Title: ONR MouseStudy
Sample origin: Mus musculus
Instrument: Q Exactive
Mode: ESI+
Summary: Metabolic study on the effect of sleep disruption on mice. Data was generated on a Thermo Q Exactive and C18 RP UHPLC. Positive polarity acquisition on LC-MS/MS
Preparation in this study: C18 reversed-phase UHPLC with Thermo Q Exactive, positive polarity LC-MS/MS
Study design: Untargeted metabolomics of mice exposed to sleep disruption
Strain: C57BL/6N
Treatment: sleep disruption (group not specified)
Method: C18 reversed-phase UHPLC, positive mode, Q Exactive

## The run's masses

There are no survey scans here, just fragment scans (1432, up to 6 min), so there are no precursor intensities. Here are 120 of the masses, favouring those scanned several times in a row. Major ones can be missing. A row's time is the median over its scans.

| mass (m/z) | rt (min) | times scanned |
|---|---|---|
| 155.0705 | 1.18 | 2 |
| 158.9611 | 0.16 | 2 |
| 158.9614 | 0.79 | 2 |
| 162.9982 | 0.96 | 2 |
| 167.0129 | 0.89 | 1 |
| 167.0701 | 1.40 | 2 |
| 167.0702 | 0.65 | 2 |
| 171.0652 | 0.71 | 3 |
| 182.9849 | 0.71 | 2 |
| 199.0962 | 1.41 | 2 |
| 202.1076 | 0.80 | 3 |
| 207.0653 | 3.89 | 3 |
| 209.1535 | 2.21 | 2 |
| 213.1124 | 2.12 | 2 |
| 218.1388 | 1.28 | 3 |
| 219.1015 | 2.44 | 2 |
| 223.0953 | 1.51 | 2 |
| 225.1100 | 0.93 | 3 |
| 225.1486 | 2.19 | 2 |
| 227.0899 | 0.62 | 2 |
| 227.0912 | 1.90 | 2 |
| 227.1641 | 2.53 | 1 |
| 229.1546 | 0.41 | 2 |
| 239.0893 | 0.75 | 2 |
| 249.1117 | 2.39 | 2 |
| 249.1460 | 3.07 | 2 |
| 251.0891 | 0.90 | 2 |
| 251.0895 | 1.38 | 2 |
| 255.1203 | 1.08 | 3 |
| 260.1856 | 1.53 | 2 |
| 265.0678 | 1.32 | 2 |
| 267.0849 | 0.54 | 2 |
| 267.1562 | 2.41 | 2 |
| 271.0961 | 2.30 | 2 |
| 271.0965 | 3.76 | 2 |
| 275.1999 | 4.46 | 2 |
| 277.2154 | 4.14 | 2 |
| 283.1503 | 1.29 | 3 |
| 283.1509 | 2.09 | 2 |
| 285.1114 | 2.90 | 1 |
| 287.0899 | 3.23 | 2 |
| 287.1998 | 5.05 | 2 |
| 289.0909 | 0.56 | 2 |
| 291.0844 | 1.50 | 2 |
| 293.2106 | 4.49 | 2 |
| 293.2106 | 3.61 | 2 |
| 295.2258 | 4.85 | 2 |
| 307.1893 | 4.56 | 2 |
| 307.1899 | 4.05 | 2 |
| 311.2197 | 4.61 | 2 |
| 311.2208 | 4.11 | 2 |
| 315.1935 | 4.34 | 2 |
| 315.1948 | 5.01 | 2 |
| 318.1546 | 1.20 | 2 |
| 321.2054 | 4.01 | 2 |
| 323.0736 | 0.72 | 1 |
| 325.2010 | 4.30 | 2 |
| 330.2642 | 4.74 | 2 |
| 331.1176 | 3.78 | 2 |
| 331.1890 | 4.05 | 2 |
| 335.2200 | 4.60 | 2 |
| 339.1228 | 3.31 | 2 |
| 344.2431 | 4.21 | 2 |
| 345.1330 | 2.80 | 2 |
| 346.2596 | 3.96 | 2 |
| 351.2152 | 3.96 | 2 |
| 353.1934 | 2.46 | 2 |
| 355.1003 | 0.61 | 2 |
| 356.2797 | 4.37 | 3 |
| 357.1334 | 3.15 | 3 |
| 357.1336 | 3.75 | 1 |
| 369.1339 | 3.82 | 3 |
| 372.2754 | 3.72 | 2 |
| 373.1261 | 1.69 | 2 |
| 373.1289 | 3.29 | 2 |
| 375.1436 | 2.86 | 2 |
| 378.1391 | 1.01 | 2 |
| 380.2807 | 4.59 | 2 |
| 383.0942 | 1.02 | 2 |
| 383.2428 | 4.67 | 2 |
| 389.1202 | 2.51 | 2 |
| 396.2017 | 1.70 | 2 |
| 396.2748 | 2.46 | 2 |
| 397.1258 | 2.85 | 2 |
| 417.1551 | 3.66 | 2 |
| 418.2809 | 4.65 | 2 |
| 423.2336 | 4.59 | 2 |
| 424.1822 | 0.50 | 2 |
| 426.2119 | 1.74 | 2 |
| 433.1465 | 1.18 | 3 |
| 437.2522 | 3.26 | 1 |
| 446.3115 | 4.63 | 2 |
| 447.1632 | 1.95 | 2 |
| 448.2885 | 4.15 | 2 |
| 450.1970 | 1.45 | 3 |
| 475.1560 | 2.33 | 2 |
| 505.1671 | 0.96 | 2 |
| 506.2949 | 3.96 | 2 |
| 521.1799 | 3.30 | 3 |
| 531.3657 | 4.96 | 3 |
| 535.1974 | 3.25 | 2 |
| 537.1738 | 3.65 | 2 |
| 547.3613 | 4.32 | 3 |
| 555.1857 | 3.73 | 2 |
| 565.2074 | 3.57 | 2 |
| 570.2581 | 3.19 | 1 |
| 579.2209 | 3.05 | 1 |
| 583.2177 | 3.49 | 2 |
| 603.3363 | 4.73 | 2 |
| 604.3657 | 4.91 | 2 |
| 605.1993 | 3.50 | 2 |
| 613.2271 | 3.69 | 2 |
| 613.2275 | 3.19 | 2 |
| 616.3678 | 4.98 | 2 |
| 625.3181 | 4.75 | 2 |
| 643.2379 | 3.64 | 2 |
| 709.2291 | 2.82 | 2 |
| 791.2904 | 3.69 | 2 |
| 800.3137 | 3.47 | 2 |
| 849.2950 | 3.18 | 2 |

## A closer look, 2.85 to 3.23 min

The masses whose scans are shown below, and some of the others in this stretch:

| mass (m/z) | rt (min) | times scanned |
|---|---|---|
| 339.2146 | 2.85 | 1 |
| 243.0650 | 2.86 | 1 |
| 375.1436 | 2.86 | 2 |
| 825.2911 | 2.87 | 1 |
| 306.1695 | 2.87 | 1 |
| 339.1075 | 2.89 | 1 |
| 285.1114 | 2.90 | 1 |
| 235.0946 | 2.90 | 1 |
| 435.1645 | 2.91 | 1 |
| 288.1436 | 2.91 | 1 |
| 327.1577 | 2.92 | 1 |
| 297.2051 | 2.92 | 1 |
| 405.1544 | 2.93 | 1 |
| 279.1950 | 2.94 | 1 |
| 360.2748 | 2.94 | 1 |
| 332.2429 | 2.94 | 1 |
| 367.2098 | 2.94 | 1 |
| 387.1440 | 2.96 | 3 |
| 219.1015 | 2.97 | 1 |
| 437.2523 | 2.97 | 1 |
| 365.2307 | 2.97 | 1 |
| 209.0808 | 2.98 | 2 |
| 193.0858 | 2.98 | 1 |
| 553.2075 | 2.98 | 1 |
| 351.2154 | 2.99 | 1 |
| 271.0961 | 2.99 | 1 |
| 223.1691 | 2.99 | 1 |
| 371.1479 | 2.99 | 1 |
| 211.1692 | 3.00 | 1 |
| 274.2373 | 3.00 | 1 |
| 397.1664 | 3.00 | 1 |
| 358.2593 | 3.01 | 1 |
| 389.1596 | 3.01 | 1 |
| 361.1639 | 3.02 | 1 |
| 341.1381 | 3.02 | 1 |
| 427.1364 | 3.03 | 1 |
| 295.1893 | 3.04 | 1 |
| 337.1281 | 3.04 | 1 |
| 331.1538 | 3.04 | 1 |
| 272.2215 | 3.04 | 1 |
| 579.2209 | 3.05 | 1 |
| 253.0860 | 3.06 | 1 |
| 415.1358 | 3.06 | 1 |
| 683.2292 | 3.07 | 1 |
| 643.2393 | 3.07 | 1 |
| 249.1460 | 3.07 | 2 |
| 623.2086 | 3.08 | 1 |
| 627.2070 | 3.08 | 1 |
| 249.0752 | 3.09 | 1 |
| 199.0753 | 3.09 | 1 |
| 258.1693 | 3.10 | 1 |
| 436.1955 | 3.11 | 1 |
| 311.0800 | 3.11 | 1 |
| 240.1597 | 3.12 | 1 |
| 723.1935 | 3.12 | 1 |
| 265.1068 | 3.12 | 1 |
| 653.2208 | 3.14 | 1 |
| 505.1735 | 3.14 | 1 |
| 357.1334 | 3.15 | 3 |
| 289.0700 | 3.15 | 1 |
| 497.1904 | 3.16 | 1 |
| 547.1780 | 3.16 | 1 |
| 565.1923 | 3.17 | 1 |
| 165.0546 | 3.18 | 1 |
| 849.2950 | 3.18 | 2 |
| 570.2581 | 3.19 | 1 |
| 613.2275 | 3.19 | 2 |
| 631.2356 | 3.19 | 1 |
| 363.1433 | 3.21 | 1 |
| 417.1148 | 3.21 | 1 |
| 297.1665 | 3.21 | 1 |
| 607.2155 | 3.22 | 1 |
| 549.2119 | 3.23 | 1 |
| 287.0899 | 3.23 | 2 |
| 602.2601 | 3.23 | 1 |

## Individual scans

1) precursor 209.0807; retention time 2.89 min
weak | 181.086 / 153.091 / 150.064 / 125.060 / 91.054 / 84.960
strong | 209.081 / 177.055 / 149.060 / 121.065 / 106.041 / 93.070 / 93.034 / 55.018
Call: Composition C11H13O4+; not identified further. (p = 1.00).
Peak formulas, by exact mass: 209.081 C11H13O4+ precursor; 181.086 C10H13O3+ (loss of CO); 177.055 C10H9O3+ (loss of CH4O); 153.091 C9H13O2+ (loss of C2O2); 149.060 C9H9O2+ (loss of C2H4O2); 125.060 C7H9O2+ (loss of C4H4O2); 121.065 C8H9O+ (loss of C3H4O3); 106.041 C7H6O+•; 93.070 C7H9+; 93.034 C6H5O+; 91.054 C7H7+; 55.018 C3H3O+

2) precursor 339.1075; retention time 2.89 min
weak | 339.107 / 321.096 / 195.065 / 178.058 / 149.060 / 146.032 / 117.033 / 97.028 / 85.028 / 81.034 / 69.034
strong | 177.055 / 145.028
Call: Tentatively HY-N2723, COc1cc(C=CC(=O)OCC2OC(O)C(O)C(O)C2O)ccc1O or a related isomer (C16H20O9, [M+H-H2O]+). (p = 0.51). Likely class: Cinnamic acids and derivatives.
Peak formulas, by exact mass: 339.107 C16H19O8+ precursor; 177.055 C10H9O3+; 145.028 C9H5O2+; 97.028 C5H5O2+
Structure candidates for C16H20O9 [M+H-H2O]+, most likely first: HY-N2723, COc1cc(C=CC(=O)OCC2OC(O)C(O)C(O)C2O)ccc1O: 0.19; Feruloyl Hexoside, COc1cc(C=CC(=O)OC2OC(CO)C(O)C(O)C2O)ccc1O: 0.14; something else: 0.67

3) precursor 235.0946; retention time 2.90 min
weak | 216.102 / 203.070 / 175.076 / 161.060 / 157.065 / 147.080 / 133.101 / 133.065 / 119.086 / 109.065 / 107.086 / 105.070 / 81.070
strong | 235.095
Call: Best ion formula, uncertain: C11H16NaO4+. This ion alone may not settle the call. (p = 0.88).
Peak formulas, by exact mass: 235.095 C11H16NaO4+ precursor; 175.076 C11H11O2+; 161.060 C10H9O2+; 157.065 C11H9O+; 147.080 C10H11O+; 133.101 C10H13+; 133.065 C9H9O+; 119.086 C9H11+; 109.065 C7H9O+; 107.086 C8H11+; 105.070 C8H9+; 81.070 C6H9+

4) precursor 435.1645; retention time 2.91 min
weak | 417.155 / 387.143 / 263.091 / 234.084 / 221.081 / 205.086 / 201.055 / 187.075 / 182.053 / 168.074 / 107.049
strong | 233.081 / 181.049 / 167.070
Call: C22H27O9+; most likely C22H26O9 as [M+H]+. No structure assigned. (p = 0.99). Likely class: Furanoid lignans.
Peak formulas, by exact mass: 417.155 C22H25O8+ (loss of H2O); 387.143 C21H23O7+ (loss of CH4O2); 263.091 C14H15O5+; 233.081 C13H13O4+; 221.081 C12H13O4+; 205.086 C12H13O3+; 201.055 C12H9O3+; 187.075 C12H11O2+; 181.049 C9H9O4+; 167.070 C9H11O3+; 107.049 C7H7O+
Structure candidates for C22H26O9 [M+H]+, most likely first: Ciwujiatone, COc1cc(C(=O)C2COC(c3cc(OC)c(O)c(OC)c3)C2CO)cc(OC)c1O: 0.45; COc1cc(C2OCC3C2COC3(O)c2cc(OC)c(O)c(OC)c2)cc(OC)c1O (in silico): 0.03; something else: 0.52

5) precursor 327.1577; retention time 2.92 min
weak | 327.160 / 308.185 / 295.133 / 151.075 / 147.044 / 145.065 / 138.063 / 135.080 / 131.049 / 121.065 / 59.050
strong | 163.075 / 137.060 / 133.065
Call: Composition C20H23O4+; not identified further. (p = 1.00).
Peak formulas, by exact mass: 327.160 C20H23O4+ precursor; 295.133 C19H19O3+ (loss of CH4O); 163.075 C10H11O2+; 151.075 C9H11O2+; 147.044 C9H7O2+; 145.065 C10H9O+; 137.060 C8H9O2+; 135.080 C9H11O+; 133.065 C9H9O+; 131.049 C9H7O+; 121.065 C8H9O+; 59.050 C3H7O+

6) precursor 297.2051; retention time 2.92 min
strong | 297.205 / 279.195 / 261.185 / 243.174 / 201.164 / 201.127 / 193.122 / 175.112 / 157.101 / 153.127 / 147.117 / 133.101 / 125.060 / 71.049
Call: C17H29O4+; most likely C17H28O4 as [M+H]+. No structure assigned. (p = 0.75).
Peak formulas, by exact mass: 297.205 C17H29O4+ precursor; 279.195 C17H27O3+ (loss of H2O); 261.185 C17H25O2+ (loss of 2 H2O); 243.174 C17H23O+ (loss of 3 H2O); 201.164 C15H21+; 201.127 C14H17O+; 193.122 C12H17O2+; 157.101 C12H13+; 153.127 C10H17O+; 147.117 C11H15+; 133.101 C10H13+; 125.060 C7H9O2+; 71.049 C4H7O+
Structure candidates for C17H28O4 [M+H]+, most likely first: Albocycline K3, CC1=CC=CC(C)(O)CCC(=O)OC(C)C(C)CCC1O: 0.11; 2,3-dihydrocineromycin B, CC1=CCCC(C)C(C)OC(=O)CCC(C)(O)C=CC1O: 0.07; something else: 0.82

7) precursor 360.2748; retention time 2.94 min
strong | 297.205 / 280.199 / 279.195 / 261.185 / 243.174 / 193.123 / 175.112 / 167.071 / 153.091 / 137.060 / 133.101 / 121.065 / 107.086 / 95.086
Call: Best ion formula, uncertain: C19H38NO5+. The call may need more than this one scan. (p = 0.57).
Peak formulas, by exact mass: 297.205 C17H29O4+; 279.195 C17H27O3+; 261.185 C17H25O2+; 243.174 C17H23O+; 193.123 C12H17O2+; 175.112 C12H15O+; 167.071 C9H11O3+; 153.091 C9H13O2+; 137.060 C8H9O2+; 133.101 C10H13+; 121.065 C8H9O+; 107.086 C8H11+; 95.086 C7H11+

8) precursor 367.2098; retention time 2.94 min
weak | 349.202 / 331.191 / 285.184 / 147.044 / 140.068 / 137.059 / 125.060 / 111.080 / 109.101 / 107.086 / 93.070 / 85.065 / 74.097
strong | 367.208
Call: Fragments with one fitting formula: 109.101 C8H13+, 107.086 C8H11+, 93.070 C7H9+, 74.097 C4H12N+.

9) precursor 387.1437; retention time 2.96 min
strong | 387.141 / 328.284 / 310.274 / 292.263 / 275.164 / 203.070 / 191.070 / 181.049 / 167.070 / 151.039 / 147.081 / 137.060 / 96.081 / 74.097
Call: C21H23O7+; most likely C21H22O7 as [M+H]+. No structure assigned. (p = 0.74).
Peak formulas, by exact mass: 387.141 C21H23O7+ precursor; 203.070 C12H11O3+; 191.070 C11H11O3+; 181.049 C9H9O4+; 167.070 C9H11O3+; 151.039 C8H7O3+; 147.081 C10H11O+; 137.060 C8H9O2+

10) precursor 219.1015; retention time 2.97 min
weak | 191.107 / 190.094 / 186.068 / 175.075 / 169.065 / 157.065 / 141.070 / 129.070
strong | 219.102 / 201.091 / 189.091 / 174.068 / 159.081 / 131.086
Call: Composition C13H15O3+; not identified further. (p = 1.00).
Peak formulas, by exact mass: 219.102 C13H15O3+ precursor; 201.091 C13H13O2+ (loss of H2O); 191.107 C12H15O2+ (loss of CO); 189.091 C12H13O2+ (loss of CH2O); 186.068 C12H10O2+•; 175.075 C11H11O2+ (loss of C2H4O); 174.068 C11H10O2+•; 169.065 C12H9O+; 159.081 C11H11O+ (loss of C2H4O2); 157.065 C11H9O+ (loss of C2H6O2); 141.070 C11H9+ (loss of C2H6O3); 131.086 C10H11+ (loss of C3H4O3); 129.070 C10H9+ (loss of C3H6O3)

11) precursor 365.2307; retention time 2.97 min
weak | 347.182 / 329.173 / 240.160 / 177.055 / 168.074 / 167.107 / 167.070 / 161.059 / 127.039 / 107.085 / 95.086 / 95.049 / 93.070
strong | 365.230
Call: Best ion formula, uncertain: C21H33O5+. This ion alone may not settle the call. (p = 0.54).
Peak formulas, by exact mass: 365.230 C21H33O5+ precursor; 177.055 C10H9O3+; 167.107 C10H15O2+; 167.070 C9H11O3+; 161.059 C10H9O2+; 127.039 C6H7O3+; 107.085 C8H11+; 95.086 C7H11+; 95.049 C6H7O+; 93.070 C7H9+

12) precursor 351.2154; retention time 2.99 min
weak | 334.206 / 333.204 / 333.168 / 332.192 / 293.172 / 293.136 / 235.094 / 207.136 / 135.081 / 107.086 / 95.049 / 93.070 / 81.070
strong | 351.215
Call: Composition C20H31O5+; not identified further. This scan alone may not settle the call. (p = 0.95).
Peak formulas, by exact mass: 351.215 C20H31O5+ precursor; 135.081 C9H11O+; 107.086 C8H11+; 95.049 C6H7O+; 93.070 C7H9+; 81.070 C6H9+

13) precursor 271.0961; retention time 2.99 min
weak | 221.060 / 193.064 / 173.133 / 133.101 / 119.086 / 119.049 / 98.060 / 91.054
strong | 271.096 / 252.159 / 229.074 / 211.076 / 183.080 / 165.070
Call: C16H15O4+; most likely C16H14O4 as [M+H]+. No structure assigned. (p = 0.88).
Peak formulas, by exact mass: 271.096 C16H15O4+ precursor; 221.060 C15H9O2+; 211.076 C14H11O2+ (loss of C2H4O2); 193.064 C14H9O+ (loss of C2H6O3); 183.080 C13H11O+ (loss of C3H4O3); 165.070 C13H9+; 119.086 C9H11+; 119.049 C8H7O+; 91.054 C7H7+
Structure candidates for C16H14O4 [M+H]+, most likely first: COc1cc(C=Cc2ccc(O)c(C=O)c2)ccc1O: 0.12; COc1cc(C=Cc2ccc(O)cc2)cc(C=O)c1O (in silico): 0.05; something else: 0.83

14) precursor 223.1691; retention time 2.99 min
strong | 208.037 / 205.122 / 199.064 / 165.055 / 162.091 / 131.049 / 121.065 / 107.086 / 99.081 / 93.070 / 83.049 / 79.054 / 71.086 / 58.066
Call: Composition C14H23O2+; not identified further. (p = 0.99).
Peak formulas, by exact mass: 121.065 C8H9O+; 107.086 C8H11+; 99.081 C6H11O+; 93.070 C7H9+; 83.049 C5H7O+; 79.054 C6H7+; 71.086 C5H11+
Structure candidates for C14H22O2 [M+H]+, most likely first: Rishitin, C=C(C)C1CCC2=C(C1)C(C)C(O)C(O)C2: 0.25; CC1CCC(O)(C(C)C)C2=CC(=O)CCC21: 0.18; CC(C)C1CCC(C)C2(O)CCC(=O)C=C12: 0.11; C=C1CCC(C(C)C)C2(O)CC(=O)CCC12: 0.04; something else: 0.42

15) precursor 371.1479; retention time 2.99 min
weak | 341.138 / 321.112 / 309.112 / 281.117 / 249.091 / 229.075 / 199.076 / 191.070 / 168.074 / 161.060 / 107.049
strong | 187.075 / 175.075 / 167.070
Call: Best ion formula, uncertain: C21H23O6+. (p = 0.88).
Peak formulas, by exact mass: 341.138 C20H21O5+ (loss of CH2O); 321.112 C20H17O4+; 309.112 C19H17O4+ (loss of C2H6O2); 281.117 C18H17O3+ (loss of C3H6O3); 249.091 C17H13O2+; 199.076 C13H11O2+; 191.070 C11H11O3+; 187.075 C12H11O2+; 175.075 C11H11O2+; 167.070 C9H11O3+; 161.060 C10H9O2+; 107.049 C7H7O+
Structure candidates for C21H24O7 [M+H-H2O]+, most likely first: Simulanol, COc1cc(C2Oc3c(OC)cc(C=CCO)cc3C2CO)cc(OC)c1O: 0.20; something else: 0.80

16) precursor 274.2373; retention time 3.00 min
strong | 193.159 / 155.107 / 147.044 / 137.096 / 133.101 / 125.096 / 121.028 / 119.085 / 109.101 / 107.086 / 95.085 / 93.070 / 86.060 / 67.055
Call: Fragments with one fitting formula: 86.060 C4H8NO+, 67.055 C5H7+.

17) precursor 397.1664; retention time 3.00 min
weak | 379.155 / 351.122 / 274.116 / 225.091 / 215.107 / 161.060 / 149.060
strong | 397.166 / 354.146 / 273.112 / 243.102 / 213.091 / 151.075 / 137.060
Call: Composition C23H25O6+; not identified further. (p = 0.98).
Peak formulas, by exact mass: 397.166 C23H25O6+ precursor; 379.155 C23H23O5+ (loss of H2O); 354.146 C21H22O5+•; 351.122 C21H19O5+ (loss of C2H6O); 273.112 C16H17O4+; 243.102 C15H15O3+; 225.091 C15H13O2+; 215.107 C14H15O2+; 213.091 C14H13O2+; 161.060 C10H9O2+; 151.075 C9H11O2+; 149.060 C9H9O2+; 137.060 C8H9O2+

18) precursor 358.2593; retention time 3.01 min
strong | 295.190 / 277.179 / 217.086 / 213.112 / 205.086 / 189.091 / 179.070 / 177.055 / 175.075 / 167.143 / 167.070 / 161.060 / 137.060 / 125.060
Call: C19H36NO5+; most likely C19H32O5 as [M+NH4]+. No structure assigned. (p = 0.78).
Peak formulas, by exact mass: 295.190 C17H27O4+; 277.179 C17H25O3+; 213.112 C11H17O4+; 189.091 C12H13O2+; 179.070 C10H11O3+; 177.055 C10H9O3+; 175.075 C11H11O2+; 167.143 C11H19O+; 167.070 C9H11O3+; 161.060 C10H9O2+; 137.060 C8H9O2+; 125.060 C7H9O2+

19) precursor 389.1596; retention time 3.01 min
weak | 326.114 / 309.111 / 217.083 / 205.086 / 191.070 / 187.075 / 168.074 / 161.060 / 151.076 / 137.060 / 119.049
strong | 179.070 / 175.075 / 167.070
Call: C21H25O7+; most likely C21H24O7 as [M+H]+. No structure assigned. (p = 0.82).
Peak formulas, by exact mass: 309.111 C19H17O4+; 205.086 C12H13O3+; 191.070 C11H11O3+; 187.075 C12H11O2+; 179.070 C10H11O3+; 175.075 C11H11O2+; 167.070 C9H11O3+; 161.060 C10H9O2+; 151.076 C9H11O2+; 137.060 C8H9O2+
Structure candidates for C21H24O7 [M+H]+, most likely first: Simulanol, COc1cc(C2Oc3c(OC)cc(C=CCO)cc3C2CO)cc(OC)c1O: 0.18; Medioresil, COc1cc(C2OCC3C(c4cc(OC)c(O)c(OC)c4)OCC23)ccc1O: 0.05; something else: 0.77

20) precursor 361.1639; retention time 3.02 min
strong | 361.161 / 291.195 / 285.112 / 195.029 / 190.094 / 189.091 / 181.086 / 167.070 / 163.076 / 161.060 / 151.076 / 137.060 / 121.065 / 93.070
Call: Composition C20H25O6+; not identified further. (p = 1.00).
Peak formulas, by exact mass: 361.161 C20H25O6+ precursor; 285.112 C17H17O4+ (loss of C3H8O2); 195.029 C9H7O5+; 189.091 C12H13O2+; 181.086 C10H13O3+; 167.070 C9H11O3+; 163.076 C10H11O2+; 161.060 C10H9O2+; 151.076 C9H11O2+; 137.060 C8H9O2+; 121.065 C8H9O+; 93.070 C7H9+

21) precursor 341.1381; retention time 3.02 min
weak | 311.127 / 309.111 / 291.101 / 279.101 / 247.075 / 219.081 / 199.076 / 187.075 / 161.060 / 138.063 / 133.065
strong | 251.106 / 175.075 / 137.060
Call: Composition C20H21O5+; not identified further. (p = 1.00).
Peak formulas, by exact mass: 311.127 C19H19O4+ (loss of CH2O); 309.111 C19H17O4+ (loss of CH4O); 291.101 C19H15O3+; 279.101 C18H15O3+ (loss of C2H6O2); 251.106 C17H15O2+ (loss of C3H6O3); 247.075 C17H11O2+; 219.081 C16H11O+; 199.076 C13H11O2+; 187.075 C12H11O2+; 175.075 C11H11O2+; 161.060 C10H9O2+; 137.060 C8H9O2+; 133.065 C9H9O+

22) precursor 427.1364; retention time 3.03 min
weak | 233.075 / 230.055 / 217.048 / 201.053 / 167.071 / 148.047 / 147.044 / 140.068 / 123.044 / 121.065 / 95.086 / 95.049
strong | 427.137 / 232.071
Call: Best ion formula, uncertain: C21H24NaO8+. (p = 0.65).
Peak formulas, by exact mass: 427.137 C21H24NaO8+ precursor; 232.071 C11H13NaO4+•; 230.055 C11H11NaO4+•; 147.044 C9H7O2+
Structure candidates for C21H24O8 [M+Na]+, most likely first: Nitidanin, COc1cc(C2Oc3cc(C=CCO)cc(OC)c3OC2CO)cc(OC)c1O: 0.10; COc1cc(C(=O)C(CO)Oc2c(OC)cc(C=CCO)cc2OC)ccc1O: 0.10; something else: 0.80

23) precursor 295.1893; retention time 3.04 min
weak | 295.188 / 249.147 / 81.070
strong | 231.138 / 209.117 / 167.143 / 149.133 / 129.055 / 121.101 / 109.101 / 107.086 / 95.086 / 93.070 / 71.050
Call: C17H27O4+; most likely C17H26O4 as [M+H]+. No structure assigned. (p = 0.74).
Peak formulas, by exact mass: 295.188 C17H27O4+ precursor; 231.138 C15H19O2+; 209.117 C12H17O3+ (loss of C5H10O); 167.143 C11H19O+; 149.133 C11H17+; 129.055 C6H9O3+; 121.101 C9H13+; 109.101 C8H13+; 107.086 C8H11+; 95.086 C7H11+; 93.070 C7H9+; 81.070 C6H9+; 71.050 C4H7O+

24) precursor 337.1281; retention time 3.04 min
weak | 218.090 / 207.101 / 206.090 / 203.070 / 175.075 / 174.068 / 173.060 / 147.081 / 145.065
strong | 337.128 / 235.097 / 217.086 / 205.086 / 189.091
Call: C17H21O7+; most likely C17H20O7 as [M+H]+. No structure assigned. (p = 0.93).
Peak formulas, by exact mass: 337.128 C17H21O7+ precursor; 235.097 C13H15O4+; 217.086 C13H13O3+; 207.101 C12H15O3+; 205.086 C12H13O3+; 203.070 C12H11O3+; 189.091 C12H13O2+; 175.075 C11H11O2+; 174.068 C11H10O2+•; 173.060 C11H9O2+; 147.081 C10H11O+; 145.065 C10H9O+

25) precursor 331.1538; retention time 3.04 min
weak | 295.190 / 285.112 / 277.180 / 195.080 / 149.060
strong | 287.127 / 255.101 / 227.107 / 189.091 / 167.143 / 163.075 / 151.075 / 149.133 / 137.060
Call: Composition C19H23O5+; not identified further. (p = 1.00).
Peak formulas, by exact mass: 287.127 C17H19O4+ (loss of C2H4O); 285.112 C17H17O4+ (loss of C2H6O); 255.101 C16H15O3+ (loss of C3H8O2); 227.107 C15H15O2+; 195.080 C14H11O+; 189.091 C12H13O2+; 167.143 C11H19O+; 163.075 C10H11O2+; 151.075 C9H11O2+; 149.133 C11H17+; 149.060 C9H9O2+; 137.060 C8H9O2+

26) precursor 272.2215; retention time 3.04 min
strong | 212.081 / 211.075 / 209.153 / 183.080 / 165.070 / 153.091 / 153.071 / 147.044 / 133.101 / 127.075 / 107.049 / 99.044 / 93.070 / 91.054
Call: C15H30NO3+; most likely C15H26O3 as [M+NH4]+. No structure assigned. (p = 0.85).
Peak formulas, by exact mass: 209.153 C13H21O2+; 133.101 C10H13+; 127.075 C7H11O2+; 107.049 C7H7O+; 99.044 C5H7O2+; 93.070 C7H9+; 91.054 C7H7+

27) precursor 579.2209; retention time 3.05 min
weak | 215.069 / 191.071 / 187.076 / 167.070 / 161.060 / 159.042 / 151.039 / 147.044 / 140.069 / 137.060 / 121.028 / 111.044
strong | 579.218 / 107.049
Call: C30H36NaO10+; most likely C30H36O10 as [M+Na]+. No structure assigned. This scan alone may not settle the call. (p = 0.89).
Peak formulas, by exact mass: 579.218 C30H36NaO10+ precursor; 215.069 C13H11O3+; 191.071 C11H11O3+; 187.076 C12H11O2+; 167.070 C9H11O3+; 161.060 C10H9O2+; 159.042 C8H8NaO2+; 151.039 C8H7O3+; 147.044 C9H7O2+; 137.060 C8H9O2+; 121.028 C7H5O2+; 111.044 C6H7O2+; 107.049 C7H7O+

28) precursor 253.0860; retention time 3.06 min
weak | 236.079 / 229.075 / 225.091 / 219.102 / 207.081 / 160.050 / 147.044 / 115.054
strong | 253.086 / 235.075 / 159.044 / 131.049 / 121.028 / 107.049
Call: Composition C16H13O3+; not identified further. (p = 1.00).
Peak formulas, by exact mass: 253.086 C16H13O3+ precursor; 235.075 C16H11O2+ (loss of H2O); 225.091 C15H13O2+ (loss of CO); 207.081 C15H11O+ (loss of CH2O2); 159.044 C10H7O2+ (loss of C6H6O); 147.044 C9H7O2+; 131.049 C9H7O+; 121.028 C7H5O2+; 115.054 C9H7+; 107.049 C7H7O+

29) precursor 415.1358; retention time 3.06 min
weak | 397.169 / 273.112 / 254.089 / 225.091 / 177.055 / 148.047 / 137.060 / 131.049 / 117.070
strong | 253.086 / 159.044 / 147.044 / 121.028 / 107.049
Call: Composition C22H23O8+; not identified further. (p = 0.98).
Peak formulas, by exact mass: 273.112 C16H17O4+; 253.086 C16H13O3+; 225.091 C15H13O2+; 177.055 C10H9O3+; 159.044 C10H7O2+; 147.044 C9H7O2+; 137.060 C8H9O2+; 131.049 C9H7O+; 121.028 C7H5O2+; 117.070 C9H9+; 107.049 C7H7O+

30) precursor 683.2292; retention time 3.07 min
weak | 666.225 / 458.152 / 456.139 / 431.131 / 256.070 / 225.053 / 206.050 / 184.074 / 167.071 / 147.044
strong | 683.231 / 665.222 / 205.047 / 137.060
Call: C33H40NaO14+; most likely C33H40O14 as [M+Na]+. No structure assigned. (p = 0.89). Likely class: Furanoid lignans.
Peak formulas, by exact mass: 683.231 C33H40NaO14+ precursor; 665.222 C33H38NaO13+ (loss of H2O); 431.131 C20H24NaO9+; 256.070 C13H13NaO4+•; 225.053 C12H10NaO3+; 205.047 C9H10NaO4+; 167.071 C9H11O3+; 147.044 C9H7O2+; 137.060 C8H9O2+

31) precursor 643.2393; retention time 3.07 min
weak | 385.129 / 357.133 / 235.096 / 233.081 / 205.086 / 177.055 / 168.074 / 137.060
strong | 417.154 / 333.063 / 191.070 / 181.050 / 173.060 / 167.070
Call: Composition C33H39O13+; not identified further. (p = 1.00). Likely class: Furanoid lignans.
Peak formulas, by exact mass: 417.154 C22H25O8+; 385.129 C21H21O7+; 357.133 C20H21O6+; 235.096 C13H15O4+; 233.081 C13H13O4+; 205.086 C12H13O3+; 191.070 C11H11O3+; 181.050 C9H9O4+; 177.055 C10H9O3+; 173.060 C11H9O2+; 167.070 C9H11O3+; 137.060 C8H9O2+

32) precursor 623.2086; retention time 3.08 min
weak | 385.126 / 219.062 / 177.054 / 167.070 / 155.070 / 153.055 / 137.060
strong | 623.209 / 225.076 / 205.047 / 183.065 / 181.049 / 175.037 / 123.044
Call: C31H36NaO12+; most likely C31H36O12 as [M+Na]+. No structure assigned. (p = 0.99).
Peak formulas, by exact mass: 623.209 C31H36NaO12+ precursor; 385.126 C19H22NaO7+; 225.076 C11H13O5+; 219.062 C10H12NaO4+; 205.047 C9H10NaO4+; 183.065 C9H11O4+; 181.049 C9H9O4+; 177.054 C10H9O3+; 175.037 C8H8NaO3+; 167.070 C9H11O3+; 155.070 C8H11O3+; 153.055 C8H9O3+; 137.060 C8H9O2+; 123.044 C7H7O2+

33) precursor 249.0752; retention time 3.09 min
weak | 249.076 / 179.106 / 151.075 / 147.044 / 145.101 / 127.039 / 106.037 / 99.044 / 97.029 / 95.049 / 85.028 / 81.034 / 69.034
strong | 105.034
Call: Composition C13H13O5+; not identified further. (p = 1.00).
Peak formulas, by exact mass: 249.076 C13H13O5+ precursor; 127.039 C6H7O3+; 105.034 C7H5O+; 69.034 C4H5O+
Structure candidates, most likely first: O=C(OC1C2OCC(O2)C2OC21)c1ccccc1 as [M+H]+: 0.12; O=C(OC1COC2C(=O)COC12)c1ccccc1 as [M+H]+: 0.12; O=C(OC1C(O)C2COC(O2)C1O)c1ccccc1 as [M+H-H2O]+: 0.05; O=C(OC1C2COC(O2)C2OC12)c1ccccc1 as [M+H]+ (in silico): 0.03; something else: 0.68

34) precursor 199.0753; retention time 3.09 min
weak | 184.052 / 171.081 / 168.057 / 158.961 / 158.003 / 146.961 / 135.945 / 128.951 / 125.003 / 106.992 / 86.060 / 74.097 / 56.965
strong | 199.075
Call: Best ion formula, uncertain: C13H11O2+. This ion alone may not settle the call.

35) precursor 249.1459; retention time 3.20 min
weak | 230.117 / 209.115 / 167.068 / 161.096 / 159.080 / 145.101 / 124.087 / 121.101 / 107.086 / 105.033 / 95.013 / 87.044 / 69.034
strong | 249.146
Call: Fragments with one fitting formula: 121.101 C9H13+, 107.086 C8H11+, 87.044 C4H7O2+, 69.034 C4H5O+. Formula candidates: C13H22NaO3+, score 0.10.

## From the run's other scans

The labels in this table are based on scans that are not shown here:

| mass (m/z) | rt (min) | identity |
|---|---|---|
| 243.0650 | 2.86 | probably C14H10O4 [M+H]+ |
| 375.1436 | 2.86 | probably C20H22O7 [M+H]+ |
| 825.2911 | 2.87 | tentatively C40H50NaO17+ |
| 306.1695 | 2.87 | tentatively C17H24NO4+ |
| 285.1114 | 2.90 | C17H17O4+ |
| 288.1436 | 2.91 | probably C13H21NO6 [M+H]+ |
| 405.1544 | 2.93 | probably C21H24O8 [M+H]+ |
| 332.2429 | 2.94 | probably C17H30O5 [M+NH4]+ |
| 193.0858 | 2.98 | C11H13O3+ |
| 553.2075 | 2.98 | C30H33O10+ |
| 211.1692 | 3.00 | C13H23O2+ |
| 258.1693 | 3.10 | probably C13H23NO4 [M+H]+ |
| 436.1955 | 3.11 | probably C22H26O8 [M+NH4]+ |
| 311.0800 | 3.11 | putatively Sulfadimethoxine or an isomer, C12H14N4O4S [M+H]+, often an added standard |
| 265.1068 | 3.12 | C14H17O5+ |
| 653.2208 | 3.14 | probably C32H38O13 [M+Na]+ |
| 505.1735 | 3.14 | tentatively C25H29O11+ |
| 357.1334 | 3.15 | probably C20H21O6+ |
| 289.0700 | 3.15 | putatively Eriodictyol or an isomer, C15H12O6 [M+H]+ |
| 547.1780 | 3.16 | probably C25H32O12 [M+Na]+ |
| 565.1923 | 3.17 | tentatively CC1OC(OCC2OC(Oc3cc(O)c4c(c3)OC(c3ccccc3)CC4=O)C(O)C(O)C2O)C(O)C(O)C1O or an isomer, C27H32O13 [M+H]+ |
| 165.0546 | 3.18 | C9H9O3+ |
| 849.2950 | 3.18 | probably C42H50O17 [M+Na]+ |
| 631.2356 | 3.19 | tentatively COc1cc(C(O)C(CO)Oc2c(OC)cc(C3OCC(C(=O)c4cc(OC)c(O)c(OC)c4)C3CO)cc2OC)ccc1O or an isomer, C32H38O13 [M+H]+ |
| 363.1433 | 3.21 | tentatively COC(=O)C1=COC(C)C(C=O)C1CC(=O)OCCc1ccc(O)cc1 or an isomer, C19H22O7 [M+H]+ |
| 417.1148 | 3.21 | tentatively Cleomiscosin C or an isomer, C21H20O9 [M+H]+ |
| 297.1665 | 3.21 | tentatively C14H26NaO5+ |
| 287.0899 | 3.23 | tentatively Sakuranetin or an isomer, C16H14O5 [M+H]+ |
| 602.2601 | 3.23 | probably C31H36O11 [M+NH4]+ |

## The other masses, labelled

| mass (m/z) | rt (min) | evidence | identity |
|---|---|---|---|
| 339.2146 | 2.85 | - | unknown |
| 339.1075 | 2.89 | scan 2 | tentatively HY-N2723 or an isomer, C16H20O9 [M+H-H2O]+ |
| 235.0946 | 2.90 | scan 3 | tentatively C11H16NaO4+ |
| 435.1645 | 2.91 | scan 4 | probably C22H26O9 [M+H]+ |
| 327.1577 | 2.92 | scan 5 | C20H23O4+ |
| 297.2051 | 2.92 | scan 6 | probably C17H28O4 [M+H]+ |
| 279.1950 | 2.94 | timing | probably [M+H-H2O]+ of the molecule that gives 297.2051 (C17H28O4) |
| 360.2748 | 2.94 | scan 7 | tentatively C19H38NO5+ |
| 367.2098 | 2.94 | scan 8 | unknown |
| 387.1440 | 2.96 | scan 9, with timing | probably [M+H-H2O]+ of the molecule that gives 405.1544 (C21H24O8) |
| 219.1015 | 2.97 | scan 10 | C13H15O3+ |
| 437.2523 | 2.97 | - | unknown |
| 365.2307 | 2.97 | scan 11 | tentatively C21H33O5+ |
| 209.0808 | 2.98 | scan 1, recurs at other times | C11H13O4+ (perhaps background, or a peak's tail) |
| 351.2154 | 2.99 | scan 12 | probably C20H31O5+ |
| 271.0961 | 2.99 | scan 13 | probably C16H14O4 [M+H]+ |
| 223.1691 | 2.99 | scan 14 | C14H23O2+ |
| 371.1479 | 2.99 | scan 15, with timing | probably [M+H-H2O]+ of the molecule that gives 389.1596 (C21H24O7) |
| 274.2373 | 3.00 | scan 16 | unknown |
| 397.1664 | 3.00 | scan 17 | C23H25O6+ |
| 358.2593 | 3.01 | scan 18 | probably C19H32O5 [M+NH4]+ |
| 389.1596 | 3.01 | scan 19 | probably C21H24O7 [M+H]+ |
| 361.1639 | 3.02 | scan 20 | C20H25O6+ |
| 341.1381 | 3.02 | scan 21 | C20H21O5+ |
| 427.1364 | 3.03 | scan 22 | tentatively C21H24NaO8+ |
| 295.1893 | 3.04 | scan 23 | probably C17H26O4 [M+H]+ |
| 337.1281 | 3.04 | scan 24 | probably C17H20O7 [M+H]+ |
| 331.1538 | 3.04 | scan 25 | C19H23O5+ |
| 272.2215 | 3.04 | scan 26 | probably C15H26O3 [M+NH4]+ |
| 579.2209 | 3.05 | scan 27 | probably C30H36O10 [M+Na]+ |
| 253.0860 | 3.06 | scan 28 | C16H13O3+ |
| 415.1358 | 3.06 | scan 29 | C22H23O8+ |
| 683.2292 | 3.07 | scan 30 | probably C33H40O14 [M+Na]+ |
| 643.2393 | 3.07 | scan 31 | C33H39O13+ |
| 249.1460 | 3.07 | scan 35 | unknown |
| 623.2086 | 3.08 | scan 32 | probably C31H36O12 [M+Na]+ |
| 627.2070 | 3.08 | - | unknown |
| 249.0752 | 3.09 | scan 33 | C13H13O5+ |
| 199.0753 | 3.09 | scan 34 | tentatively C13H11O2+ |
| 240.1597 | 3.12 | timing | probably [M+H-H2O]+ of the molecule that gives 258.1693 (C13H23NO4) |
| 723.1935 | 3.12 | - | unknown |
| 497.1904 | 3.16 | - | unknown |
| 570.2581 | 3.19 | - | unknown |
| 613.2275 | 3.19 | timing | probably [M+H-H2O]+ of the molecule that gives 631.2356 (C32H38O13) |
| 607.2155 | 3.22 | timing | probably [M+Na]+ of the molecule that gives 602.2601 (C31H36O11) |
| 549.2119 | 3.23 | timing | probably [M+H-2H2O]+ of the molecule that gives 602.2601 (C31H36O11) |

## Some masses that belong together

- At 2.92 min, 2 masses probably come from one molecule, C17H28O4: 297.2051 [M+H]+ and 279.1950 [M+H-H2O]+.
- At 2.93 min, 2 masses probably come from one molecule, C21H24O8: 405.1544 [M+H]+ and 387.1440 [M+H-H2O]+.
- At 3.01 min, 2 masses probably come from one molecule, C21H24O7: 389.1596 [M+H]+ and 371.1479 [M+H-H2O]+.
- At 3.10 min, 2 masses probably come from one molecule, C13H23NO4: 258.1693 [M+H]+ and 240.1597 [M+H-H2O]+.
- At 3.19 min, 2 masses probably come from one molecule, tentatively COc1cc(C(O)C(CO)Oc2c(OC)cc(C3OCC(C(=O)c4cc(OC)c(O)c(OC)c4)C3CO)cc2OC)ccc1O or an isomer (C32H38O13): 631.2356 [M+H]+ and 613.2275 [M+H-H2O]+.
- At 3.23 min, 3 masses probably come from one molecule, C31H36O11: 602.2601 [M+NH4]+, 607.2155 [M+Na]+ and 549.2119 [M+H-2H2O]+.